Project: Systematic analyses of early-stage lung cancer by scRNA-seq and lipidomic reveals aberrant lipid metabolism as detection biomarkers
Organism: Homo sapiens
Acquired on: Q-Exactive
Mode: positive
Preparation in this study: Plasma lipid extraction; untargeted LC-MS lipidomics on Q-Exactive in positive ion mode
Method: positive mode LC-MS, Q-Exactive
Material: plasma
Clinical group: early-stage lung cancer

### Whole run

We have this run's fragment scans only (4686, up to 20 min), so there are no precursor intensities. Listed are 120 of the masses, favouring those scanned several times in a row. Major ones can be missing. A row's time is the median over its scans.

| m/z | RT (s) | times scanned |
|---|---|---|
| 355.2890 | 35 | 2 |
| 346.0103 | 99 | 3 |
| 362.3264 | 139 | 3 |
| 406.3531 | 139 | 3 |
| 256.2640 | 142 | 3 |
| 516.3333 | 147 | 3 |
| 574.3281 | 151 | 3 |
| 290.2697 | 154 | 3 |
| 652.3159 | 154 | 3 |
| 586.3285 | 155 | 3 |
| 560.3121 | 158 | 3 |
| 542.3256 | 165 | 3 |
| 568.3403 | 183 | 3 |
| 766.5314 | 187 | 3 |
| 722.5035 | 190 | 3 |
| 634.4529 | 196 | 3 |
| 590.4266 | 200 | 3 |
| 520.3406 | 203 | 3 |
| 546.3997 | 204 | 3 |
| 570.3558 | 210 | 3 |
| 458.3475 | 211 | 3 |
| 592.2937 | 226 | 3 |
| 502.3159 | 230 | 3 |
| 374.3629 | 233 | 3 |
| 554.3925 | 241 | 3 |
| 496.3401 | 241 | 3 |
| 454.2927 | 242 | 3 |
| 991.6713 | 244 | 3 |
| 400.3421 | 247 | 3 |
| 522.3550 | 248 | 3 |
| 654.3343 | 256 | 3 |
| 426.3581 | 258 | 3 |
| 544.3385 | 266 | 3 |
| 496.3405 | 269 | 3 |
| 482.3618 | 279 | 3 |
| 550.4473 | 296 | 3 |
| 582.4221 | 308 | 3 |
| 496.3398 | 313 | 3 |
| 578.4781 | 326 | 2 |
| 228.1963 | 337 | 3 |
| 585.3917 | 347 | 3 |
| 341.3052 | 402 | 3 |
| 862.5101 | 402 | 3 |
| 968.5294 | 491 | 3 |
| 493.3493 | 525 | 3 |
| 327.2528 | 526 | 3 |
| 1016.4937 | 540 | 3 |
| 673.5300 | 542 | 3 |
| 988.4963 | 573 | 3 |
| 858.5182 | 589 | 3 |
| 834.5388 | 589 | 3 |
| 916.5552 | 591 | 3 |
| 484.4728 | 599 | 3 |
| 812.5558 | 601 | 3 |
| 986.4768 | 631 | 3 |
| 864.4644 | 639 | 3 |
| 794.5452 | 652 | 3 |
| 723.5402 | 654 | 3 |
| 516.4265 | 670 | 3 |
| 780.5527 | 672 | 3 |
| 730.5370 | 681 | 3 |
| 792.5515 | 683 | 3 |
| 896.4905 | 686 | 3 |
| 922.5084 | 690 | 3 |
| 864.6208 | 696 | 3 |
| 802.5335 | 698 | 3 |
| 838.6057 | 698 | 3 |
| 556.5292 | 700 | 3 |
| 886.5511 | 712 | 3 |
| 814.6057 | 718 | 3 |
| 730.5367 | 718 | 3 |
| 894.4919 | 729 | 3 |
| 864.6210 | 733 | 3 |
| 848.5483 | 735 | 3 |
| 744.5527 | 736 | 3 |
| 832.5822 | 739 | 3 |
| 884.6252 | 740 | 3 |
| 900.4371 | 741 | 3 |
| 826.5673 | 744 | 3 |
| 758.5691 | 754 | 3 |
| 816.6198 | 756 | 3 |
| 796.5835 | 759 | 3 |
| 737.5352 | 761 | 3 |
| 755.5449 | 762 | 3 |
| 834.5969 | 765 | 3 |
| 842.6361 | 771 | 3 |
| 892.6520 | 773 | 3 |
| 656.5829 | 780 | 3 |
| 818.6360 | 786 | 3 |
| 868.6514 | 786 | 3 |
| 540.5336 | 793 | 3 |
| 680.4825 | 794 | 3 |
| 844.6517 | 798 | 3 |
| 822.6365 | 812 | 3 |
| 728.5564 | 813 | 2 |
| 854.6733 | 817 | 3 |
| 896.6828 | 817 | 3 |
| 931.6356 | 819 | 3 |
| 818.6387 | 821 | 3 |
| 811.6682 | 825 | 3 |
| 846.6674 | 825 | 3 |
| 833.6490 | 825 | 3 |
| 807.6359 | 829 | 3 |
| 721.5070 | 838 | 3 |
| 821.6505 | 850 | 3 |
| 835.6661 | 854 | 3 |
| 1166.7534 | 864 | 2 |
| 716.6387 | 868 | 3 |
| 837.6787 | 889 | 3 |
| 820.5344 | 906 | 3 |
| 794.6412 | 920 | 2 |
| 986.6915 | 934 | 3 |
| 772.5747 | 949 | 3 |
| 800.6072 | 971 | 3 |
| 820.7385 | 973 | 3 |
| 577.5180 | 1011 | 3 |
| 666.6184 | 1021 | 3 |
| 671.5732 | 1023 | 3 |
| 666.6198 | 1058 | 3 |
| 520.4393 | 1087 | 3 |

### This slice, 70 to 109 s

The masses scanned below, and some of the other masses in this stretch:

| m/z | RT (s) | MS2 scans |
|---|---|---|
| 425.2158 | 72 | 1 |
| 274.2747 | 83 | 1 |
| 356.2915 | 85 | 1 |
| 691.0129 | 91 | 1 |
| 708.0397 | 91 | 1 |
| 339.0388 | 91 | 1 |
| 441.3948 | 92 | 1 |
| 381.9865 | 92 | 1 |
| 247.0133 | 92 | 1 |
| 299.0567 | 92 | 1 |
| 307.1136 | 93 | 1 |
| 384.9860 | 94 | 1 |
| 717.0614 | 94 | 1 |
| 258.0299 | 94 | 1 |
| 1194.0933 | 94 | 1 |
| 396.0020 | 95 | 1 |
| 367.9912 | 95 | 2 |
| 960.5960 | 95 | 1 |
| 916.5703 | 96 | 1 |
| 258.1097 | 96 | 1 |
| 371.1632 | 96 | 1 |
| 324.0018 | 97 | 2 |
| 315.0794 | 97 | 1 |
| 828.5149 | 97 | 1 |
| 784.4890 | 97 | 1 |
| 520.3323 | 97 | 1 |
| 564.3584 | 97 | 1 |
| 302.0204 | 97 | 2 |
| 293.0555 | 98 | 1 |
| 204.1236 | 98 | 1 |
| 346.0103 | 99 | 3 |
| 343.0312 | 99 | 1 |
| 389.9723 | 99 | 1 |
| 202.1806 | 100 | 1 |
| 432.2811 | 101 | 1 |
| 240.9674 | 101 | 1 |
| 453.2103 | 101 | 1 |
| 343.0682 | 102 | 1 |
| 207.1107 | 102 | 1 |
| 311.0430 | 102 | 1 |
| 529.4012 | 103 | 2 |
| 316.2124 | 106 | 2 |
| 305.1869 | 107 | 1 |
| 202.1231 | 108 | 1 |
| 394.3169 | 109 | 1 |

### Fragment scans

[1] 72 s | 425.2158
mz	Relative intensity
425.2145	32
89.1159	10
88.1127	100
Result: Best ion formula, uncertain: C26H30N2NaO2+. This ion alone may not settle the call. (p = 0.56).
Fragment ions:
  88.1127 C5H14N+

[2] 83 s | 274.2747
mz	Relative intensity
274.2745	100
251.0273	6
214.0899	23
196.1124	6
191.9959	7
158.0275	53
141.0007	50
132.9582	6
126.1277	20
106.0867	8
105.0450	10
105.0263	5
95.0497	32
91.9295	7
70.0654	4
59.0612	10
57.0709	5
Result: Composition C16H36NO2+; not identified further.

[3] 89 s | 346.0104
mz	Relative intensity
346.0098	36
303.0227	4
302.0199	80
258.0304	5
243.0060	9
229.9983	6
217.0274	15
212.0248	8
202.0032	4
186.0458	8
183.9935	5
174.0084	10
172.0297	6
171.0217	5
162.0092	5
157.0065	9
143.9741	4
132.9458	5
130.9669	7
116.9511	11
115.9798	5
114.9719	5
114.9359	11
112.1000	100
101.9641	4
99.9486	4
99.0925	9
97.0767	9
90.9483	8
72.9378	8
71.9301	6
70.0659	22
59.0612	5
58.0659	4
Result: Low-mass fragments fit 99.0925 C5H11N2+, 97.0767 C5H9N2+, 70.0659 C4H8N+, 59.0612 C2H7N2+.

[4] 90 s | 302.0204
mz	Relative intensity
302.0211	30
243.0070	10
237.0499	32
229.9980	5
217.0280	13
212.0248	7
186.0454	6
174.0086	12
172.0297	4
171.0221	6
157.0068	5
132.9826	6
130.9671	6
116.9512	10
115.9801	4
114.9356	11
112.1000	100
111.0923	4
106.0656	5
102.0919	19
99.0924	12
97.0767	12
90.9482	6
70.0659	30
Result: Low-mass fragments fit 99.0924 C5H11N2+, 97.0767 C5H9N2+, 70.0659 C4H8N+.

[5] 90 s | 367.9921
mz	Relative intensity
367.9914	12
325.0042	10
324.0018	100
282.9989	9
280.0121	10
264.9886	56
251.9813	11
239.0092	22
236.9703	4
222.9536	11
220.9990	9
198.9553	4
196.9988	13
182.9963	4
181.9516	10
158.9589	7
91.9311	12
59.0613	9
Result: Reads as iron adduct ion (FeC9H14NO11+). (p = 0.80)

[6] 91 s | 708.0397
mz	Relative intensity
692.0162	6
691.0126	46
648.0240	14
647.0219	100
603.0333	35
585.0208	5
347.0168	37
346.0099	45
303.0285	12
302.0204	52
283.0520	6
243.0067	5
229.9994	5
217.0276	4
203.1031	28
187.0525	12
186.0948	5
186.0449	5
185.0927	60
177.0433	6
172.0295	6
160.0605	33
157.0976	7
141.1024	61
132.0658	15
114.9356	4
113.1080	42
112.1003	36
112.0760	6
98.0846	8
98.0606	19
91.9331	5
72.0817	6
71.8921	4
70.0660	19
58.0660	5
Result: Neutral losses: NH3 to 691.0126. Low-mass fragments fit 132.0658 C5H10NO3+, 113.1080 C6H13N2+, 72.0817 C4H10N+, 70.0660 C4H8N+.

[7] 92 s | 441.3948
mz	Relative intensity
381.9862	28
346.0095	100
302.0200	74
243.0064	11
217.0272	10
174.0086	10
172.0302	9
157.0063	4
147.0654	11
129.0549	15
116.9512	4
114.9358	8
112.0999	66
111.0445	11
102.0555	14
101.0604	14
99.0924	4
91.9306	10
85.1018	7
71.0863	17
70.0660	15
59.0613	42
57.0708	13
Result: Low-mass fragments fit 102.0555 C4H8NO2+, 85.1018 C6H13+, 71.0863 C5H11+, 70.0660 C4H8N+, 59.0613 C2H7N2+, 57.0708 C4H9+.

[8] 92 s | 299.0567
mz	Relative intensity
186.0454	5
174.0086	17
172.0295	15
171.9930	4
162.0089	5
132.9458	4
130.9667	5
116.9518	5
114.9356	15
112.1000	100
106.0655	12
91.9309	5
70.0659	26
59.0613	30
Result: Low-mass fragments fit 106.0655 C7H8N+, 70.0659 C4H8N+, 59.0613 C2H7N2+.

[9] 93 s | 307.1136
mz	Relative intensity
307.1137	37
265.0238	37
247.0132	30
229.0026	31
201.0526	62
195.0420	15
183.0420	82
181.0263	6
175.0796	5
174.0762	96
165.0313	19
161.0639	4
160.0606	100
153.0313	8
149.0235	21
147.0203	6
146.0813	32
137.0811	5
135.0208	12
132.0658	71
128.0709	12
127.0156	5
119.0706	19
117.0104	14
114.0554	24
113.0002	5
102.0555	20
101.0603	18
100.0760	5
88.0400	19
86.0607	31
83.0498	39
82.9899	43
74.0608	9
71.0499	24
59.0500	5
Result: Ion C11H19N2O8+, likely [M+H]+ of C11H18N2O8; structure open. (p = 0.95). Class: Carboxylic acids and derivatives.
Fragment ions:
  307.1137 C11H19N2O8+ precursor
  201.0526 C7H9N2O5+
  195.0420 C8H7N2O4+
  174.0762 C7H12NO4+
  165.0313 C7H5N2O3+
  160.0606 C6H10NO4+
  153.0313 C6H5N2O3+
  149.0235 C8H5O3+
  146.0813 C6H12NO3+
  137.0811 C5H13O4+
  132.0658 C5H10NO3+
  128.0709 C6H10NO2+
  127.0156 C4H3N2O3+
  119.0706 C5H11O3+
  114.0554 C5H8NO2+
  102.0555 C4H8NO2+
  101.0603 C5H9O2+
  100.0760 C5H10NO+
  88.0400 C3H6NO2+
  86.0607 C4H8NO+
  83.0498 C5H7O+
  74.0608 C3H8NO+
  71.0499 C4H7O+
  59.0500 C3H7O+
Possible structures for C11H18N2O8 [M+H]+ (probability):
  CC(C(=O)O)N(CCN(CC(=O)O)CC(=O)O)CC(=O)O: 0.35
  CC(CN(CC(=O)O)CC(=O)O)N(CC(=O)O)CC(=O)O: 0.09
  O=C(O)CN(CCCN(CC(=O)O)CC(=O)O)CC(=O)O: 0.05
  not listed: 0.51

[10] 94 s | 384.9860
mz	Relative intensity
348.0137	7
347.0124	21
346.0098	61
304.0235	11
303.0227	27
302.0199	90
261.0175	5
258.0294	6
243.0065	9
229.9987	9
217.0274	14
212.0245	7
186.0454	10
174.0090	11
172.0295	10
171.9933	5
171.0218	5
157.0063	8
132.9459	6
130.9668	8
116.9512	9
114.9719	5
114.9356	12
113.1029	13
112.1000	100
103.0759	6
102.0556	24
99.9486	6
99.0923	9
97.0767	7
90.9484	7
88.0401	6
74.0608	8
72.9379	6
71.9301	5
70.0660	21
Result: Reads as iron adduct ion (FeC13H13O10+). (p = 0.71)

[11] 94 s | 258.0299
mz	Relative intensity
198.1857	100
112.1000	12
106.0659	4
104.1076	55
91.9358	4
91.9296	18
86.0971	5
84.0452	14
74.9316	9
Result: Low-mass fragments fit 84.0452 C4H6NO+.

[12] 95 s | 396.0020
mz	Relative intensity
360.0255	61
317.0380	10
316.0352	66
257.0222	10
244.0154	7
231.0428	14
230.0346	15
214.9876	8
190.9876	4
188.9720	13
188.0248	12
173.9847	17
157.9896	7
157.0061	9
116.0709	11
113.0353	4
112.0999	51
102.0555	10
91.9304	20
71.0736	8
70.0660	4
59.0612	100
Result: Neutral losses: HCl to 360.0255, HPO3 to 316.0352. Low-mass fragments fit 116.0709 C5H10NO2+, 102.0555 C4H8NO2+, 59.0612 C2H7N2+.

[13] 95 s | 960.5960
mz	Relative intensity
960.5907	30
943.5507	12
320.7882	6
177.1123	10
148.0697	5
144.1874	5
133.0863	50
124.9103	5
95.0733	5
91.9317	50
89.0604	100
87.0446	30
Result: Ion C42H90NO22+, likely [M+NH4]+ of C42H86O22; structure open. (p = 0.79).
Fragment ions:
  960.5907 C42H90NO22+ precursor
  177.1123 C8H17O4+
  133.0863 C6H13O3+
  89.0604 C4H9O2+
  87.0446 C4H7O2+
Possible structures for C42H86O22 [M+NH4]+ (probability):
  OCCOCCOCCOCCOCCOCCOCCOCCOCCOCCOCCOCCOCCOCCOCCOCCOCCOCCOCCOCCOCCO: 0.43
  not listed: 0.57

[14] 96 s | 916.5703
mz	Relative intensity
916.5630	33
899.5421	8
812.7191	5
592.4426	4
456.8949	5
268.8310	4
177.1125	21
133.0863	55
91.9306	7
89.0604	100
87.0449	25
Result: Likely OCCOCCOCCOCCOCCOCCOCCOCCOCCOCCOCCOCCOCCOCCOCCOCCOCCOCCOCCOCCO (C40H82O21, [M+NH4]+). (p = 0.75). Class: Organooxygen compounds.
Fragment ions:
  916.5630 C40H86NO21+ precursor
  899.5421 C40H83O21+
  177.1125 C8H17O4+ (*CCOCCOCCOCCO)
  133.0863 C6H13O3+ (*CCOCCOCCO)
  89.0604 C4H9O2+ (*CCOCCO)
  87.0449 C4H7O2+
Possible structures for C40H82O21 [M+NH4]+ (probability):
  OCCOCCOCCOCCOCCOCCOCCOCCOCCOCCOCCOCCOCCOCCOCCOCCOCCOCCOCCOCCO: 0.75
  not listed: 0.25

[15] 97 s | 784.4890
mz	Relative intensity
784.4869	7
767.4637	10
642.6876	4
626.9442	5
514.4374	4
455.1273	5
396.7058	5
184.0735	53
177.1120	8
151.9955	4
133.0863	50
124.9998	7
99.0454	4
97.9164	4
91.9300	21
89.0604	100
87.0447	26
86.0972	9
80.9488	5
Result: Formula only (level 4): ion C45H71NO8P+; adduct uncertain.
Fragment ions:
  784.4869 C45H71NO8P+ precursor
  767.4637 C45H68O8P+
  514.4374 C30H61NO3P+
  184.0735 C5H15NO4P+
  124.9998 C2H6O4P+
  99.0454 C5H7O2+
  87.0447 C4H7O2+
  86.0972 C5H12N+

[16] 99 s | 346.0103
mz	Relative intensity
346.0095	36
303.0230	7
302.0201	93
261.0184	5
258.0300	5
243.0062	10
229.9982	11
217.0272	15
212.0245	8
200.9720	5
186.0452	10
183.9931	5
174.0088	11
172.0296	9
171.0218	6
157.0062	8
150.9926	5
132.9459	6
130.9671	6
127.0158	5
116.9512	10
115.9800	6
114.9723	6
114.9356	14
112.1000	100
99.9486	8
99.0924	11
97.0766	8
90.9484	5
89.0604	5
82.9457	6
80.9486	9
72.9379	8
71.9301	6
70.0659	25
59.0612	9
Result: Neutral losses: CO2 to 302.0201. Low-mass fragments fit 99.0924 C5H11N2+, 97.0766 C5H9N2+, 70.0659 C4H8N+, 59.0612 C2H7N2+.

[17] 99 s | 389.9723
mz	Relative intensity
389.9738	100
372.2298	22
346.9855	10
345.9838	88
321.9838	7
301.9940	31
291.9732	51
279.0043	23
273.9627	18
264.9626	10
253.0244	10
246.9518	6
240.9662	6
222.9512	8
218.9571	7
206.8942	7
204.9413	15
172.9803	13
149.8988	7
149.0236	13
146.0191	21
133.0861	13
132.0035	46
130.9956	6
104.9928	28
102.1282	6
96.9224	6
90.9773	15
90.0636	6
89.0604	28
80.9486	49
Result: Reads as inorganic or metal-containing ion. (p = 0.80)

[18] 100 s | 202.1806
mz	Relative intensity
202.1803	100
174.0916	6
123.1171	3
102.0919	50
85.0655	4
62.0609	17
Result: Neutral formula C11H23NO2 ([M+H]+); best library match 4-Hydroxy-1-(2-hydroxyethyl)-2,2,6,6-tetramethylpiperidine, SMILES CC1(C)CC(O)CC(C)(C)N1CCO. Regioisomers cannot be ruled out by MS2.
Fragment ions:
  202.1803 C11H24NO2+ precursor
  123.1171 C9H15+
  102.0919 C5H12NO+
  85.0655 C5H9O+
  62.0609 C2H8NO+

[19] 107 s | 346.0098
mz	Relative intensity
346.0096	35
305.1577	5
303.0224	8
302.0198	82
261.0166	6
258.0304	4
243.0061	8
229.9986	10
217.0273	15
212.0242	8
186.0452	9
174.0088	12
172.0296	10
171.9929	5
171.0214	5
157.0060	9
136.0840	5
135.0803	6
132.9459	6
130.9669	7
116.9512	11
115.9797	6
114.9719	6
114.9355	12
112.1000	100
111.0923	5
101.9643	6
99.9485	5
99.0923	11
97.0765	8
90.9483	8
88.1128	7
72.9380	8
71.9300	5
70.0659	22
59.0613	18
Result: Reads as iron adduct ion (FeC10H14N2O8+). (p = 0.56)

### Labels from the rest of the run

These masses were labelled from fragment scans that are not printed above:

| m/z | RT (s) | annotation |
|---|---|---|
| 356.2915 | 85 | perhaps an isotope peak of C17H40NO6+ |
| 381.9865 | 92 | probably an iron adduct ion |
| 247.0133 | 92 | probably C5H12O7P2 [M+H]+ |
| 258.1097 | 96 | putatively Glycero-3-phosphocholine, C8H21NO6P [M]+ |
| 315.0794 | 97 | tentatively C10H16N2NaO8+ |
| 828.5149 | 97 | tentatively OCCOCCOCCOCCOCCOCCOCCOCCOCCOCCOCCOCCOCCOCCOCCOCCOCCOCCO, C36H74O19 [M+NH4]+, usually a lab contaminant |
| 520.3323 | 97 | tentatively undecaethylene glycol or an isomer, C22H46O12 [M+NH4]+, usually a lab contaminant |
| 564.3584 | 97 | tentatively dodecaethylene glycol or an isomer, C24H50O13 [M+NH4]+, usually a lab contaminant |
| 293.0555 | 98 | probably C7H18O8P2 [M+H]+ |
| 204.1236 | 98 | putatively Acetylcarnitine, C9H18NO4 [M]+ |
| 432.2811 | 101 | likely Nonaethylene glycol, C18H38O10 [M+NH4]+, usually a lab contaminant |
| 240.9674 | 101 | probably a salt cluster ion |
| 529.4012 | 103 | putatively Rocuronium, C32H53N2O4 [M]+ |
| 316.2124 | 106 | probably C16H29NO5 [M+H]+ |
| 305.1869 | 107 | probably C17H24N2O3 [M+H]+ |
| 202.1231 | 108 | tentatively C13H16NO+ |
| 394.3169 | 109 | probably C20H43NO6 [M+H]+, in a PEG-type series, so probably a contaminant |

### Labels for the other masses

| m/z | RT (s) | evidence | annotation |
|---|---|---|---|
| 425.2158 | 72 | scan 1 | tentatively C26H30N2NaO2+ |
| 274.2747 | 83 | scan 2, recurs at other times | probably C16H36NO2+ (perhaps background, or a peak's tail) |
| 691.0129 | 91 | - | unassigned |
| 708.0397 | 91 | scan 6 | unassigned |
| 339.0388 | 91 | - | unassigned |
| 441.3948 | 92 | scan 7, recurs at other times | unassigned (perhaps background, or a peak's tail) |
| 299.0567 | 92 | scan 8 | unassigned |
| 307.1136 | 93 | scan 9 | probably C11H18N2O8 [M+H]+ |
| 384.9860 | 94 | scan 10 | probably an iron adduct ion |
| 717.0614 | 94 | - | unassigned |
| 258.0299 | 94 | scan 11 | unassigned |
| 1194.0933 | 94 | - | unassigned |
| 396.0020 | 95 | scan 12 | unassigned |
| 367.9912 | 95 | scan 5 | probably an iron adduct ion |
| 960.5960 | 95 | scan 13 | probably C42H86O22 [M+NH4]+ |
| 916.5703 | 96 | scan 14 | likely OCCOCCOCCOCCOCCOCCOCCOCCOCCOCCOCCOCCOCCOCCOCCOCCOCCOCCOCCOCCO, C40H82O21 [M+NH4]+, usually a lab contaminant |
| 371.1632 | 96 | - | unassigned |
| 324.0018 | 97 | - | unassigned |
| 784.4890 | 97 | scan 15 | C45H71NO8P+ |
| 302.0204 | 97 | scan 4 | unassigned |
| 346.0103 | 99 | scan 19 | probably an iron adduct ion |
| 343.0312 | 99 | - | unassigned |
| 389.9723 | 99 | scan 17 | probably an inorganic or metal-containing ion |
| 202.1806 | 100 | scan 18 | putatively 4-Hydroxy-1-(2-hydroxyethyl)-2,2,6,6-tetramethylpiperidine, C11H23NO2 [M+H]+, usually a lab contaminant |
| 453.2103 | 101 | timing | probably [M+K]+ of the molecule that gives 432.2811 (likely Nonaethylene glycol), usually a lab contaminant |
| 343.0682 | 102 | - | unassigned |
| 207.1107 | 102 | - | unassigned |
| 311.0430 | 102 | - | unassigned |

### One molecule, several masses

- At 101 s, 2 masses probably come from one molecule, likely Nonaethylene glycol (C18H38O10), usually a lab contaminant: 432.2811 [M+NH4]+ and 453.2103 [M+K]+.